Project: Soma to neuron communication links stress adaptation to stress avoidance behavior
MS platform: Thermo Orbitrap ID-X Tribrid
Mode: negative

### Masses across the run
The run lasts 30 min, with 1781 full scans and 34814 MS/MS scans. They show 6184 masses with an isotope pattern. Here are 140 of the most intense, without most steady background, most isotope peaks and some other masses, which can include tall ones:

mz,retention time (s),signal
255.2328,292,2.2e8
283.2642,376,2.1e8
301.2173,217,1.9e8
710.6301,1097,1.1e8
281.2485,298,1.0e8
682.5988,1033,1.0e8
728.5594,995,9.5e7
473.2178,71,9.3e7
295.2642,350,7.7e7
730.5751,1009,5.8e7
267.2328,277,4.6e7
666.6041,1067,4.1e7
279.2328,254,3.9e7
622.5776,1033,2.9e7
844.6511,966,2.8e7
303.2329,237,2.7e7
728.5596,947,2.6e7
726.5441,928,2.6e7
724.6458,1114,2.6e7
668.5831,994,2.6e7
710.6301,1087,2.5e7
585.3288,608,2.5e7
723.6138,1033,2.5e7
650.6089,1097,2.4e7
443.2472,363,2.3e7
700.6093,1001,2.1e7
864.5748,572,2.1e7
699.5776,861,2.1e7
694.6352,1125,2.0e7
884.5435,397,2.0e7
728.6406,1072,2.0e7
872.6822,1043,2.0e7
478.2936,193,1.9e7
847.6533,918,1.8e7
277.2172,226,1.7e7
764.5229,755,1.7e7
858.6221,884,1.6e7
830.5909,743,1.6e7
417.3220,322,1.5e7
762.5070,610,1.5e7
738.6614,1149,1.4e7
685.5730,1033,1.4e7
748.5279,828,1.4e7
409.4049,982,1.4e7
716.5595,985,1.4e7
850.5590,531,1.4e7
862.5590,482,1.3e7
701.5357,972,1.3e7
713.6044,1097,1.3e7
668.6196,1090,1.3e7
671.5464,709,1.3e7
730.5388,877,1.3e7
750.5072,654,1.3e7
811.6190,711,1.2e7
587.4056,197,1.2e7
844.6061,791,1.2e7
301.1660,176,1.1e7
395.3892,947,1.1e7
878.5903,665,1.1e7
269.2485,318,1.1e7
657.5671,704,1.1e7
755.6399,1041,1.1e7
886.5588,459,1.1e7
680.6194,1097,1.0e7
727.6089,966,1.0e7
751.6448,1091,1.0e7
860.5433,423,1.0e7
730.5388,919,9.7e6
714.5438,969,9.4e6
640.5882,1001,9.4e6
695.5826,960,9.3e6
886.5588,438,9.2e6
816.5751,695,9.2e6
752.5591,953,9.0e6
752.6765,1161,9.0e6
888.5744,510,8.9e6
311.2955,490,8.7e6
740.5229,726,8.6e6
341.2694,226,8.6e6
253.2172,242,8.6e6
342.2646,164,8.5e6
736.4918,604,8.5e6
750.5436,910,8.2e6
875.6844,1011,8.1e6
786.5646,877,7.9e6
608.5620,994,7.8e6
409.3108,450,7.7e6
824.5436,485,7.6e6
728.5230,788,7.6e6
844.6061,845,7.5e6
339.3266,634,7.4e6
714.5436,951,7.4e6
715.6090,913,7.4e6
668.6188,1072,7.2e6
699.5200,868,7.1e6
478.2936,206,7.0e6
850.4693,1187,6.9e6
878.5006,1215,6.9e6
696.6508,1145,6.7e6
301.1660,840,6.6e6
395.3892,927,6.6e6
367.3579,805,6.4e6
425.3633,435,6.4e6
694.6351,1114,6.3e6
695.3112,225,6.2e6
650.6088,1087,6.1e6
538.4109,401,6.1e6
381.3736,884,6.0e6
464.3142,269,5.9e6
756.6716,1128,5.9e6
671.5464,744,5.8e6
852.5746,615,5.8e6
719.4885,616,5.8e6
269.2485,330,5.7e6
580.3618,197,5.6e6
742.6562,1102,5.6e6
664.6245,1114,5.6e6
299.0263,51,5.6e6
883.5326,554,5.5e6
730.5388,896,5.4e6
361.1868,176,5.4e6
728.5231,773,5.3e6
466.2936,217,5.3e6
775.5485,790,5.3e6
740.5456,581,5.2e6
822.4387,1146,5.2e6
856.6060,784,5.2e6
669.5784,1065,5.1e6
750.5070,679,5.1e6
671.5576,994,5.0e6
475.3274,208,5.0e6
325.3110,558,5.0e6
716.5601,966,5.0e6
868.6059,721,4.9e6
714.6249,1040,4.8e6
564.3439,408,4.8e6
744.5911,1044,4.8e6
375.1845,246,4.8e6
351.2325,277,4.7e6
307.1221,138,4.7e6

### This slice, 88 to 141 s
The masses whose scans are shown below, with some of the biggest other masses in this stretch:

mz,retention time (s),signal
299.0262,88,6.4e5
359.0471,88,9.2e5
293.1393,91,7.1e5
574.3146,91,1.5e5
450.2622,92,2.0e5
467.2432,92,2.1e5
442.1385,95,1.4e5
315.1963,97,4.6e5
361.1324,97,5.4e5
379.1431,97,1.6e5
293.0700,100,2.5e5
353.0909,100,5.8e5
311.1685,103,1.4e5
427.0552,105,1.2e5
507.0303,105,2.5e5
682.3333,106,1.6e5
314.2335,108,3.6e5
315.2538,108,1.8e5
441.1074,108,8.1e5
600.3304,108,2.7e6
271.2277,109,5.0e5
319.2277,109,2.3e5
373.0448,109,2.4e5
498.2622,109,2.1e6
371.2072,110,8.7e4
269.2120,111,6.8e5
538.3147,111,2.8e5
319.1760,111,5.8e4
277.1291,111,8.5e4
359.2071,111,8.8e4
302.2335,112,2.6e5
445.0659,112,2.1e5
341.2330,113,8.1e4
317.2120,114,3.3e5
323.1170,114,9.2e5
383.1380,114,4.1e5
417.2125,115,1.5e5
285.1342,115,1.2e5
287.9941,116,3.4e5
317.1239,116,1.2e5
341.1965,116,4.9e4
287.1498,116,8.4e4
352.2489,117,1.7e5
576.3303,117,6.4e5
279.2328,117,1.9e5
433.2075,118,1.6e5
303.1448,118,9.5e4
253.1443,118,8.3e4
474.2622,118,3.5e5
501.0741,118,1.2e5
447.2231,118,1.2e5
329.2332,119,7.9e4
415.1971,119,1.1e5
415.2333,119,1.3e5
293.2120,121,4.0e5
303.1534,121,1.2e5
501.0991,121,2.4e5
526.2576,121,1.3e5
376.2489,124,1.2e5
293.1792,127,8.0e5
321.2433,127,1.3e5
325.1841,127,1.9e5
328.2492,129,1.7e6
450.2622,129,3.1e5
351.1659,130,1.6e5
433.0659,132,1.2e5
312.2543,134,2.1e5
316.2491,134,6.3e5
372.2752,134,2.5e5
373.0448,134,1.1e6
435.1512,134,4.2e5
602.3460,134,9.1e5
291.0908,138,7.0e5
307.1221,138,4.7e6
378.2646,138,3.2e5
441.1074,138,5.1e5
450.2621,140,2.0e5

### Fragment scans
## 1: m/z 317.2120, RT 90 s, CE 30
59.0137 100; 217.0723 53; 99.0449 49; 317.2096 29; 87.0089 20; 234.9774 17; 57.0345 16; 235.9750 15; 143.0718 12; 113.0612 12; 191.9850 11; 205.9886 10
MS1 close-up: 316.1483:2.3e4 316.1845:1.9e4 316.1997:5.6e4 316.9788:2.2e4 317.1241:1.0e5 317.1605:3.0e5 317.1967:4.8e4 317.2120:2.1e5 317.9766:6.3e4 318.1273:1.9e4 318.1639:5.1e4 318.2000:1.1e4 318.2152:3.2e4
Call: Best ion formula, uncertain: C20H29O3-. The spectrum may be mixed.
Fragment ions:
57.0345 = C3H5O-
59.0137 = C2H3O2-
87.0089 = C3H3O3-
99.0449 = C5H7O2-
113.0612 = C6H9O2-
143.0718 = C7H11O3-
317.2096 = C20H29O3- (precursor)

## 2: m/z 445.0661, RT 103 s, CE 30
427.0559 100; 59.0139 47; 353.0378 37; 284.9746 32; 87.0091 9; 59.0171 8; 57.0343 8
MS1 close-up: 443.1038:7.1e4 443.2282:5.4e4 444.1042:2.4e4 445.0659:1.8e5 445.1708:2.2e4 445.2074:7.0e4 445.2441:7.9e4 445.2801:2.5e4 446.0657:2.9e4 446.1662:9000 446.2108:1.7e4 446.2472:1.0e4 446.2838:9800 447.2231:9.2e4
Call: Likely metal adduct ion. The spectrum may be mixed.

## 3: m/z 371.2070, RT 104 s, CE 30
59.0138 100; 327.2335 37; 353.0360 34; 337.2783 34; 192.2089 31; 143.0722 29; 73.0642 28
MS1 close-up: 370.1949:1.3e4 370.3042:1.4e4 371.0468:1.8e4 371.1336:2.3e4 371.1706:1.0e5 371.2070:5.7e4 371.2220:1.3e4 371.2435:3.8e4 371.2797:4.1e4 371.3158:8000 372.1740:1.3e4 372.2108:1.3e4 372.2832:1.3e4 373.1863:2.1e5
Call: Best ion formula, uncertain: C19H31O7-. Some main peaks are unassigned, so the spectrum may be mixed. The spectrum may be mixed.

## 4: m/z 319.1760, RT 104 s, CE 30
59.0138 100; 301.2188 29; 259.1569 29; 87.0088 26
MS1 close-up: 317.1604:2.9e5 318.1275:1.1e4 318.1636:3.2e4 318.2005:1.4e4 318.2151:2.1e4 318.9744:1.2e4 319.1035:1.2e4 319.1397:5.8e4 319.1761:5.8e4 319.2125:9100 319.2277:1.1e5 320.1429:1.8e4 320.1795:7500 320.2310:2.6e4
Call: Composition C15H27O7-; not identified further.
Fragment ions:
59.0138 = C2H3O2-
87.0088 = C3H3O3-

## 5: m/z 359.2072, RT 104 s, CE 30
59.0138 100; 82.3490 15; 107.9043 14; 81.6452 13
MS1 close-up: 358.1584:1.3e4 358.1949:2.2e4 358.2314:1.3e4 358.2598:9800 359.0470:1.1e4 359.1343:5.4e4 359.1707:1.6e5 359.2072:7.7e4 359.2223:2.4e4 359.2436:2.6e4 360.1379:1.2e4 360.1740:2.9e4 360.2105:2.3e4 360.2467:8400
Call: Composition C18H31O7-; not identified further. This scan alone may not settle the call. The spectrum may be mixed.
Fragment ions:
59.0138 = C2H3O2-

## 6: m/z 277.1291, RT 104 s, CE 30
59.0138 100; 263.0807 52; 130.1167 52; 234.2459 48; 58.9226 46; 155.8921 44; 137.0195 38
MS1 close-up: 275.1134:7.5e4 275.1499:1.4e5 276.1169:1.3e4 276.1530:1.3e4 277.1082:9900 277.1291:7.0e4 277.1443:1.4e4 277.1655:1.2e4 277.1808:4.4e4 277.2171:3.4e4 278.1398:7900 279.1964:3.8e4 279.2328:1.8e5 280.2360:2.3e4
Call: Composition C12H21O7-; not identified further. This scan alone may not settle the call. Some main peaks are unassigned, so the spectrum may be mixed. The spectrum may be mixed.

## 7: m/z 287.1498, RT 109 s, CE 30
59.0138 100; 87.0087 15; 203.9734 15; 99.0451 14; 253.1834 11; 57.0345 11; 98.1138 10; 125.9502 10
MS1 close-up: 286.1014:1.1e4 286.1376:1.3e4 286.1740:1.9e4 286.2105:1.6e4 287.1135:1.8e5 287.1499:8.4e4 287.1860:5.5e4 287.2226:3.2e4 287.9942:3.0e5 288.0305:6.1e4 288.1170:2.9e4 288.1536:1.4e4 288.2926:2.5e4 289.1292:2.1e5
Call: Composition C14H23O6-; not identified further.
Fragment ions:
57.0345 = C3H5O-
59.0138 = C2H3O2-
87.0087 = C3H3O3-
99.0451 = C5H7O2-

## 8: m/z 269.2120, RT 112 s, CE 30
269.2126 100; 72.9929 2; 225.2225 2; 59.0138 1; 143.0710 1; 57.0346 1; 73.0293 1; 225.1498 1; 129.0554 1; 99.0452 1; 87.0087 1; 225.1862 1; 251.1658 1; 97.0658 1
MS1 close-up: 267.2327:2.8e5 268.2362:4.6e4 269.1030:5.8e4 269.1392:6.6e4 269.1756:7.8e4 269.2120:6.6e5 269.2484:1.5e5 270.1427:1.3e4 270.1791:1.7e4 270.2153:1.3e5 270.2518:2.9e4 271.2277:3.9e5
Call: Ion C16H29O3-, likely [M-H]- of C16H30O3; structure open.
Fragment ions:
57.0346 = C3H5O-
59.0138 = C2H3O2-
72.9929 = C2HO3-
73.0293 = C3H5O2-
87.0087 = C3H3O3-
97.0658 = C6H9O-
99.0452 = C5H7O2-
129.0554 = C6H9O3-
143.0710 = C7H11O3-
225.1498 = C13H21O3- (loss of C3H8)
225.1862 = C14H25O2- (loss of C2H4O)
225.2225 = C15H29O- (loss of CO2)
269.2126 = C16H29O3- (precursor)

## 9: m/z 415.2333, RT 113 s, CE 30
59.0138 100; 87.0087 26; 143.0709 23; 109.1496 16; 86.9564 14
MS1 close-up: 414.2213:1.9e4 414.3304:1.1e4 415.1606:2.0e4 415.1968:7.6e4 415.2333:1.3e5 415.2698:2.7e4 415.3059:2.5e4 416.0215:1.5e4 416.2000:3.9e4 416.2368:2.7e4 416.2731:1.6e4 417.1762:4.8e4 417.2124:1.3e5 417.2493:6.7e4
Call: Composition C21H35O8-; not identified further.
Fragment ions:
59.0138 = C2H3O2-
87.0087 = C3H3O3-
143.0709 = C7H11O3-

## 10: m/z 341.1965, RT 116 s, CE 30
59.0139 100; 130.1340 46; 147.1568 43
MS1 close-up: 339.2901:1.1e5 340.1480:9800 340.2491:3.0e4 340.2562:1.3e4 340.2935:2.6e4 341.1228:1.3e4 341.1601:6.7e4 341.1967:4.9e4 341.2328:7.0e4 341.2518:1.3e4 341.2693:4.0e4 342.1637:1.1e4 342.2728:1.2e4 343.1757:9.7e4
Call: Composition C18H29O6-; not identified further.
Fragment ions:
59.0139 = C2H3O2-

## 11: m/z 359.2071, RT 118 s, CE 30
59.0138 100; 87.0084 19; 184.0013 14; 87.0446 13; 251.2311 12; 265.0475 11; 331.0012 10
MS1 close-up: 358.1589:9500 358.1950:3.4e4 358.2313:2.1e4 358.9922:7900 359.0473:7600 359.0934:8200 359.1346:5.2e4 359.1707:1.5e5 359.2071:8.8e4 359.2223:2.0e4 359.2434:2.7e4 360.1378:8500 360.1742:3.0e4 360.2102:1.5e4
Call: Composition C18H31O7-; not identified further.
Fragment ions:
59.0138 = C2H3O2-
87.0084 = C3H3O3-
87.0446 = C4H7O2-

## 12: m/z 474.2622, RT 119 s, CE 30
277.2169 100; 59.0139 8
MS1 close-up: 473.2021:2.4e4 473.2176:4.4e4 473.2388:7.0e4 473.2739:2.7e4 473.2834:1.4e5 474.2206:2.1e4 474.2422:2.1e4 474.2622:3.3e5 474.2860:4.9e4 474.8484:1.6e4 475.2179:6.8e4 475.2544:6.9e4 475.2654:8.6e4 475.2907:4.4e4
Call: [M-H]- of LPE 18:3, C23H42NO7P (rule-based lipid annotation).
Fragment ions:
59.0139 = C2H3O2-
277.2169 = C18H29O2-

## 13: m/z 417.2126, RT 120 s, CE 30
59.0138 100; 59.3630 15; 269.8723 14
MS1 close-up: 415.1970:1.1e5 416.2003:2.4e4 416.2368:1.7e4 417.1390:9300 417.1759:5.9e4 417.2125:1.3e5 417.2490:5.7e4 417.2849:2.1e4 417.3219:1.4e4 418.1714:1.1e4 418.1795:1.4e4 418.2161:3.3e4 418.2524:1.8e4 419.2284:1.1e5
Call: Composition C20H33O9-; not identified further. This scan alone may not settle the call. The spectrum may be mixed.
Fragment ions:
59.0138 = C2H3O2-

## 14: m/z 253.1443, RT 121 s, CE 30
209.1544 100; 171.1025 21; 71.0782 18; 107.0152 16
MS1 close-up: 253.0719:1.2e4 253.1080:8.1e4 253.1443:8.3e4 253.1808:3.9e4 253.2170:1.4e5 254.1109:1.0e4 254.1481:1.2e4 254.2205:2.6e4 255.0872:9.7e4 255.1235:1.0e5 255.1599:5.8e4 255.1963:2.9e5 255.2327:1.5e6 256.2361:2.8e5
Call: Ion C14H21O4-, likely [M-H]- of C14H22O4; structure open. The spectrum may be mixed.
Fragment ions:
171.1025 = C9H15O3- (loss of C5H6O)
209.1544 = C13H21O2- (loss of CO2)
Chance of each structure for C14H22O4 [M-H]-:
0.26 C=C1C(=O)OC(CCCCCCCC)C1C(=O)O
0.05 4-methyl-2-octyl-5-oxo-2H-furan-3-carboxylic acid, CCCCCCCCC1OC(=O)C(C)=C1C(=O)O
0.69 not listed

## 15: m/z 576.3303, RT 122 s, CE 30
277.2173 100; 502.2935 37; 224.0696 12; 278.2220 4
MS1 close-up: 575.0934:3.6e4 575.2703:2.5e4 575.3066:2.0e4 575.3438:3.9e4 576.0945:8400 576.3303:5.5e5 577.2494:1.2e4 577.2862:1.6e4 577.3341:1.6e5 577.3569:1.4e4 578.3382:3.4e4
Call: Ion C28H51NO9P-, likely [M+CH3COO]- of C26H48NO7P; structure open.
Fragment ions:
224.0696 = C7H15NO5P-
277.2173 = C18H29O2-
502.2935 = C25H45NO7P- (loss of C3H6O2)

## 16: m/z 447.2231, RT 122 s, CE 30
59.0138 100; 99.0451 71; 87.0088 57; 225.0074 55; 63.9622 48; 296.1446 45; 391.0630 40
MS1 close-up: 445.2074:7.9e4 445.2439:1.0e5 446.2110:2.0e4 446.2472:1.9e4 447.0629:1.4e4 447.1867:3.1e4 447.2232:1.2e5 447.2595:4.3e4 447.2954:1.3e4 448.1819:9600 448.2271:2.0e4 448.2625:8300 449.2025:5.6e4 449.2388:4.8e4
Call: Best ion formula, uncertain: C21H35O10-.
Fragment ions:
59.0138 = C2H3O2-
87.0088 = C3H3O3-
99.0451 = C5H7O2-

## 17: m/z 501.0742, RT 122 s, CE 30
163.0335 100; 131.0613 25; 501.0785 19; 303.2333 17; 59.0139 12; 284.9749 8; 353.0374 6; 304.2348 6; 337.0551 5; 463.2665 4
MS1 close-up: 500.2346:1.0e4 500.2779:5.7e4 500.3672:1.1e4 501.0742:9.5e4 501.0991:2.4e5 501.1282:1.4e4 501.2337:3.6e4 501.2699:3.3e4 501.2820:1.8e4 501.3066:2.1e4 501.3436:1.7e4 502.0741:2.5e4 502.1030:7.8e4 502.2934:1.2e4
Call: Formula: undetermined. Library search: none. The spectrum may be mixed.

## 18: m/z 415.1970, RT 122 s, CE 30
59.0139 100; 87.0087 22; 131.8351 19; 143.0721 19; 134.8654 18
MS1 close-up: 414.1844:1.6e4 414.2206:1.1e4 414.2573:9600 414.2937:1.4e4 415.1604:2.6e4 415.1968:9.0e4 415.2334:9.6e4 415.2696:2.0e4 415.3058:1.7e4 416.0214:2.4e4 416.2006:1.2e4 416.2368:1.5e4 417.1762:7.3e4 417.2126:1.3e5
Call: Composition C20H31O9-; not identified further. This scan alone may not settle the call. The spectrum may be mixed.
Fragment ions:
59.0139 = C2H3O2-
87.0087 = C3H3O3-
143.0721 = C7H11O3-

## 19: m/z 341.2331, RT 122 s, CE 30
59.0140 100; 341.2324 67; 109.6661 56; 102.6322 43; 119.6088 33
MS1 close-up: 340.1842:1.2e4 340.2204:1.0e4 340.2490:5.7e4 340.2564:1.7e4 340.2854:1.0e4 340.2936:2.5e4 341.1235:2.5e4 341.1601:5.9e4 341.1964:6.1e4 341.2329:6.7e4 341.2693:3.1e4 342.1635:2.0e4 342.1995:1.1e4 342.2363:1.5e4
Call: Composition C19H33O5-; not identified further. This scan alone may not settle the call. The spectrum may be mixed.

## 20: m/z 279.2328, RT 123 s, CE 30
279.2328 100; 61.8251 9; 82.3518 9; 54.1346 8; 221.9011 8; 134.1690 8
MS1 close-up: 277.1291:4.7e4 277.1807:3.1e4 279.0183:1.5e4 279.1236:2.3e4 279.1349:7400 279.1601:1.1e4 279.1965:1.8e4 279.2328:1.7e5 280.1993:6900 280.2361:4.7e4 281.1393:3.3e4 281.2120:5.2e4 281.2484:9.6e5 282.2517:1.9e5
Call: Composition C18H31O2-; not identified further. Another ion of the same compound would help confirm this.

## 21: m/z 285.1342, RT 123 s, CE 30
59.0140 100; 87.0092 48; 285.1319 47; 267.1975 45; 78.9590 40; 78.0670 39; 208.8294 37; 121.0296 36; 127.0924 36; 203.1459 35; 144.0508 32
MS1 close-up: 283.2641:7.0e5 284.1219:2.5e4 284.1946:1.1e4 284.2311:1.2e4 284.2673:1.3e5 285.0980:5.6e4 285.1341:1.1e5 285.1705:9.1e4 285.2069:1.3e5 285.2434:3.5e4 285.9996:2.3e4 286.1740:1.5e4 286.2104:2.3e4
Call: Composition C14H21O6-; not identified further. This scan alone may not settle the call. The spectrum may be mixed.

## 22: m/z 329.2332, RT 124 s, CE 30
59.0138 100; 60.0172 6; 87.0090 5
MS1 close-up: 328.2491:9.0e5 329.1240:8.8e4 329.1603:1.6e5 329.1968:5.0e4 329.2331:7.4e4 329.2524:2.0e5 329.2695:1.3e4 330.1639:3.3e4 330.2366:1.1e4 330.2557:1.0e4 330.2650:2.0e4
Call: Best ion formula, uncertain: C18H33O5-. The spectrum may be mixed.
Fragment ions:
59.0138 = C2H3O2-
87.0090 = C3H3O3-

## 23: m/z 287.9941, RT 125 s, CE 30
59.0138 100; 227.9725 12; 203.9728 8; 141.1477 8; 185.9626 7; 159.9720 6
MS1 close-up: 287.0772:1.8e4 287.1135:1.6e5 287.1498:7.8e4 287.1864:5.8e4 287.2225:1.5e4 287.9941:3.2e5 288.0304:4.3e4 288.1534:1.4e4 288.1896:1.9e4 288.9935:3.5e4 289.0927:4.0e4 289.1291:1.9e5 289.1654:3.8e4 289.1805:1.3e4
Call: Losses from the precursor: C2H4O2 to 227.9725. Formula candidates: C8H8N3O5P2- 0.25. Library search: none.

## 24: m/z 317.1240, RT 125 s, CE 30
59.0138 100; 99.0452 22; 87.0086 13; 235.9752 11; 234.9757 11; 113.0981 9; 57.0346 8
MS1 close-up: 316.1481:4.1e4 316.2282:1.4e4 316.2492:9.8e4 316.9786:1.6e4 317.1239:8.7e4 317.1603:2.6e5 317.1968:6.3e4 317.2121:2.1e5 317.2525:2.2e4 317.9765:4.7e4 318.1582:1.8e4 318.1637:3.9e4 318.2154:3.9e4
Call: Composition C14H21O8-; not identified further. This scan alone may not settle the call. The spectrum may be mixed.
Fragment ions:
57.0346 = C3H5O-
59.0138 = C2H3O2-
87.0086 = C3H3O3-
99.0452 = C5H7O2-
113.0981 = C7H13O-

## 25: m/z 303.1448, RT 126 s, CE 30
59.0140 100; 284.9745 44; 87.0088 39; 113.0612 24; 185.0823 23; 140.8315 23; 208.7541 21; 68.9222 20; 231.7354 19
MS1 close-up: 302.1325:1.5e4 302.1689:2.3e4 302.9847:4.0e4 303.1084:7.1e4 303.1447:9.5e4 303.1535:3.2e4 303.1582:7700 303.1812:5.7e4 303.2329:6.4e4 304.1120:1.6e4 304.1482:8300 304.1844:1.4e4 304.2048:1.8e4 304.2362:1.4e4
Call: Best ion formula, uncertain: C14H23O7-. The spectrum may be mixed.
Fragment ions:
59.0140 = C2H3O2-
87.0088 = C3H3O3-
113.0612 = C6H9O2-
185.0823 = C9H13O4-

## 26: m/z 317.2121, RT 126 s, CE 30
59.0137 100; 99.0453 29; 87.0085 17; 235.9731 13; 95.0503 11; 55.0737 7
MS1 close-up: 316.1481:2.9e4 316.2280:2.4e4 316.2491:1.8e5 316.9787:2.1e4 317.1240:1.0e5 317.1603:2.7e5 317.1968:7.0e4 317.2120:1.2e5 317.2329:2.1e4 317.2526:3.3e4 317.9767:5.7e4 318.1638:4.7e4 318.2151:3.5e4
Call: Best ion formula, uncertain: C20H29O3-. The spectrum may be mixed.
Fragment ions:
59.0137 = C2H3O2-
87.0085 = C3H3O3-
95.0503 = C6H7O-
99.0453 = C5H7O2-

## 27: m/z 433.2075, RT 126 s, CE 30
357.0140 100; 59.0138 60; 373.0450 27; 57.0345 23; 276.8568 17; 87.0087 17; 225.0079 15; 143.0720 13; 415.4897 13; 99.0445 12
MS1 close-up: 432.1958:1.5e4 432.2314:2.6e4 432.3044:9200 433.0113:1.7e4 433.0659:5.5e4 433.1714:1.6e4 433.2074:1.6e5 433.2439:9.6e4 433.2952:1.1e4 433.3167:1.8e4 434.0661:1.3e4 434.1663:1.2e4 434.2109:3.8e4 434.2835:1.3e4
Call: Best ion formula, uncertain: C20H33O10-. This scan alone may not settle the call. Some main peaks are unassigned, so the spectrum may be mixed. The spectrum may be mixed.

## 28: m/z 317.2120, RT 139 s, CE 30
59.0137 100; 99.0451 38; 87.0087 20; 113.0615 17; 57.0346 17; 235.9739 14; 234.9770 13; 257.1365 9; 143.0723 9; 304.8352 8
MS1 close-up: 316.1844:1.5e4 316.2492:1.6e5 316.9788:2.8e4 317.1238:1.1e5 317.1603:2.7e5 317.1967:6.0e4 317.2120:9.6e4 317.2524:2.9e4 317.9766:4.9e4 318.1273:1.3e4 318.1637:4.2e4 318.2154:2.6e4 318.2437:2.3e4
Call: Best ion formula, uncertain: C20H29O3-. The spectrum may be mixed.
Fragment ions:
57.0346 = C3H5O-
59.0137 = C2H3O2-
87.0087 = C3H3O3-
99.0451 = C5H7O2-
113.0615 = C6H9O2-
143.0723 = C7H11O3-

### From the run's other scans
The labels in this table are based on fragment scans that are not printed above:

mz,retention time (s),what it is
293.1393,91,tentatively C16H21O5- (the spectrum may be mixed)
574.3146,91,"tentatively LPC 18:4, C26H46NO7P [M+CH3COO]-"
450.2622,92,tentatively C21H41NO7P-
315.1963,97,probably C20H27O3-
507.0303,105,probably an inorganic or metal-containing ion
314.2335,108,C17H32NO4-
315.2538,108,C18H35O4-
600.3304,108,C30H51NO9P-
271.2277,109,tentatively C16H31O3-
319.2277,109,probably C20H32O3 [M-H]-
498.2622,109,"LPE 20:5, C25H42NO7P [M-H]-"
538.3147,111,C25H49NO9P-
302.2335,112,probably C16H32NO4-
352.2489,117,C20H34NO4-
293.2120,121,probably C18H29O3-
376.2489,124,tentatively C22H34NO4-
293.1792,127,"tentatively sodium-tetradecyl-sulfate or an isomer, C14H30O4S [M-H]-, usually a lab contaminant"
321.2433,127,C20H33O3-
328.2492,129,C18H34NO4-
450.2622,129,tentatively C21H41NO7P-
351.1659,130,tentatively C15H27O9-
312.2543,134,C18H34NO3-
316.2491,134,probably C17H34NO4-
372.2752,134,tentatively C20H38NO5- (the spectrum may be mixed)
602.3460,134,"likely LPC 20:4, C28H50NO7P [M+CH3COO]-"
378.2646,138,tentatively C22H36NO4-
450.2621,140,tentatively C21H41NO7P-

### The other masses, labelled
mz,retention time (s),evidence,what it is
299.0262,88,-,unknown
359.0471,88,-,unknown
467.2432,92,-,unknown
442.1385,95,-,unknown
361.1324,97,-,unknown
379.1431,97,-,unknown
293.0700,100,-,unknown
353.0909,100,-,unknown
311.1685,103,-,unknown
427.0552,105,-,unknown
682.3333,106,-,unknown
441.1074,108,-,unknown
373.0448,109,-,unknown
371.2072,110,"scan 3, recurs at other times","tentatively C19H31O7- (the spectrum may be mixed) (perhaps background, or a peak's tail)"
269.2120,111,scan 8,probably C16H30O3 [M-H]-
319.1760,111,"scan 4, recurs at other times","C15H27O7- (perhaps background, or a peak's tail)"
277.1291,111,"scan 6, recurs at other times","probably C12H21O7- (the spectrum may be mixed) (perhaps background, or a peak's tail)"
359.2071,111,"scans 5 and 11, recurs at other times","probably C18H31O7- (the spectrum may be mixed) (perhaps background, or a peak's tail)"
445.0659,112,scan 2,probably a metal adduct ion
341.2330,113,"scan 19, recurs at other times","probably C19H33O5- (the spectrum may be mixed) (perhaps background, or a peak's tail)"
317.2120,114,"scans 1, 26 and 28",tentatively C20H29O3- (the spectrum may be mixed)
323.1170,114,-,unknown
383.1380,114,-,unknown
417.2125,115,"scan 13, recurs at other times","probably C20H33O9- (the spectrum may be mixed) (perhaps background, or a peak's tail)"
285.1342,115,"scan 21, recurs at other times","probably C14H21O6- (the spectrum may be mixed) (perhaps background, or a peak's tail)"
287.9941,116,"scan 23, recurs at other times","unknown (perhaps background, or a peak's tail)"
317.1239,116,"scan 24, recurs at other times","probably C14H21O8- (the spectrum may be mixed) (perhaps background, or a peak's tail)"
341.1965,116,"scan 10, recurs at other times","C18H29O6- (perhaps background, or a peak's tail)"
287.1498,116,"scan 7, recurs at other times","C14H23O6- (perhaps background, or a peak's tail)"
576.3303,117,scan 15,probably C26H48NO7P [M+CH3COO]-
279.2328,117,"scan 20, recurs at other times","probably C18H31O2- (perhaps background, or a peak's tail)"
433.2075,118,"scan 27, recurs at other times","tentatively C20H33O10- (the spectrum may be mixed) (perhaps background, or a peak's tail)"
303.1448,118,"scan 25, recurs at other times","tentatively C14H23O7- (the spectrum may be mixed) (perhaps background, or a peak's tail)"
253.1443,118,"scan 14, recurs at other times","probably C14H22O4 [M-H]- (the spectrum may be mixed) (perhaps background, or a peak's tail)"
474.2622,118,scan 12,"LPE 18:3, C23H42NO7P [M-H]-"
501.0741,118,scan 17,unknown
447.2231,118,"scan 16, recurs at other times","tentatively C21H35O10- (perhaps background, or a peak's tail)"
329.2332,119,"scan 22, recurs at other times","tentatively C18H33O5- (the spectrum may be mixed) (perhaps background, or a peak's tail)"
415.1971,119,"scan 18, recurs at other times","probably C20H31O9- (the spectrum may be mixed) (perhaps background, or a peak's tail)"
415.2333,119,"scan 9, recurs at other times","C21H35O8- (perhaps background, or a peak's tail)"
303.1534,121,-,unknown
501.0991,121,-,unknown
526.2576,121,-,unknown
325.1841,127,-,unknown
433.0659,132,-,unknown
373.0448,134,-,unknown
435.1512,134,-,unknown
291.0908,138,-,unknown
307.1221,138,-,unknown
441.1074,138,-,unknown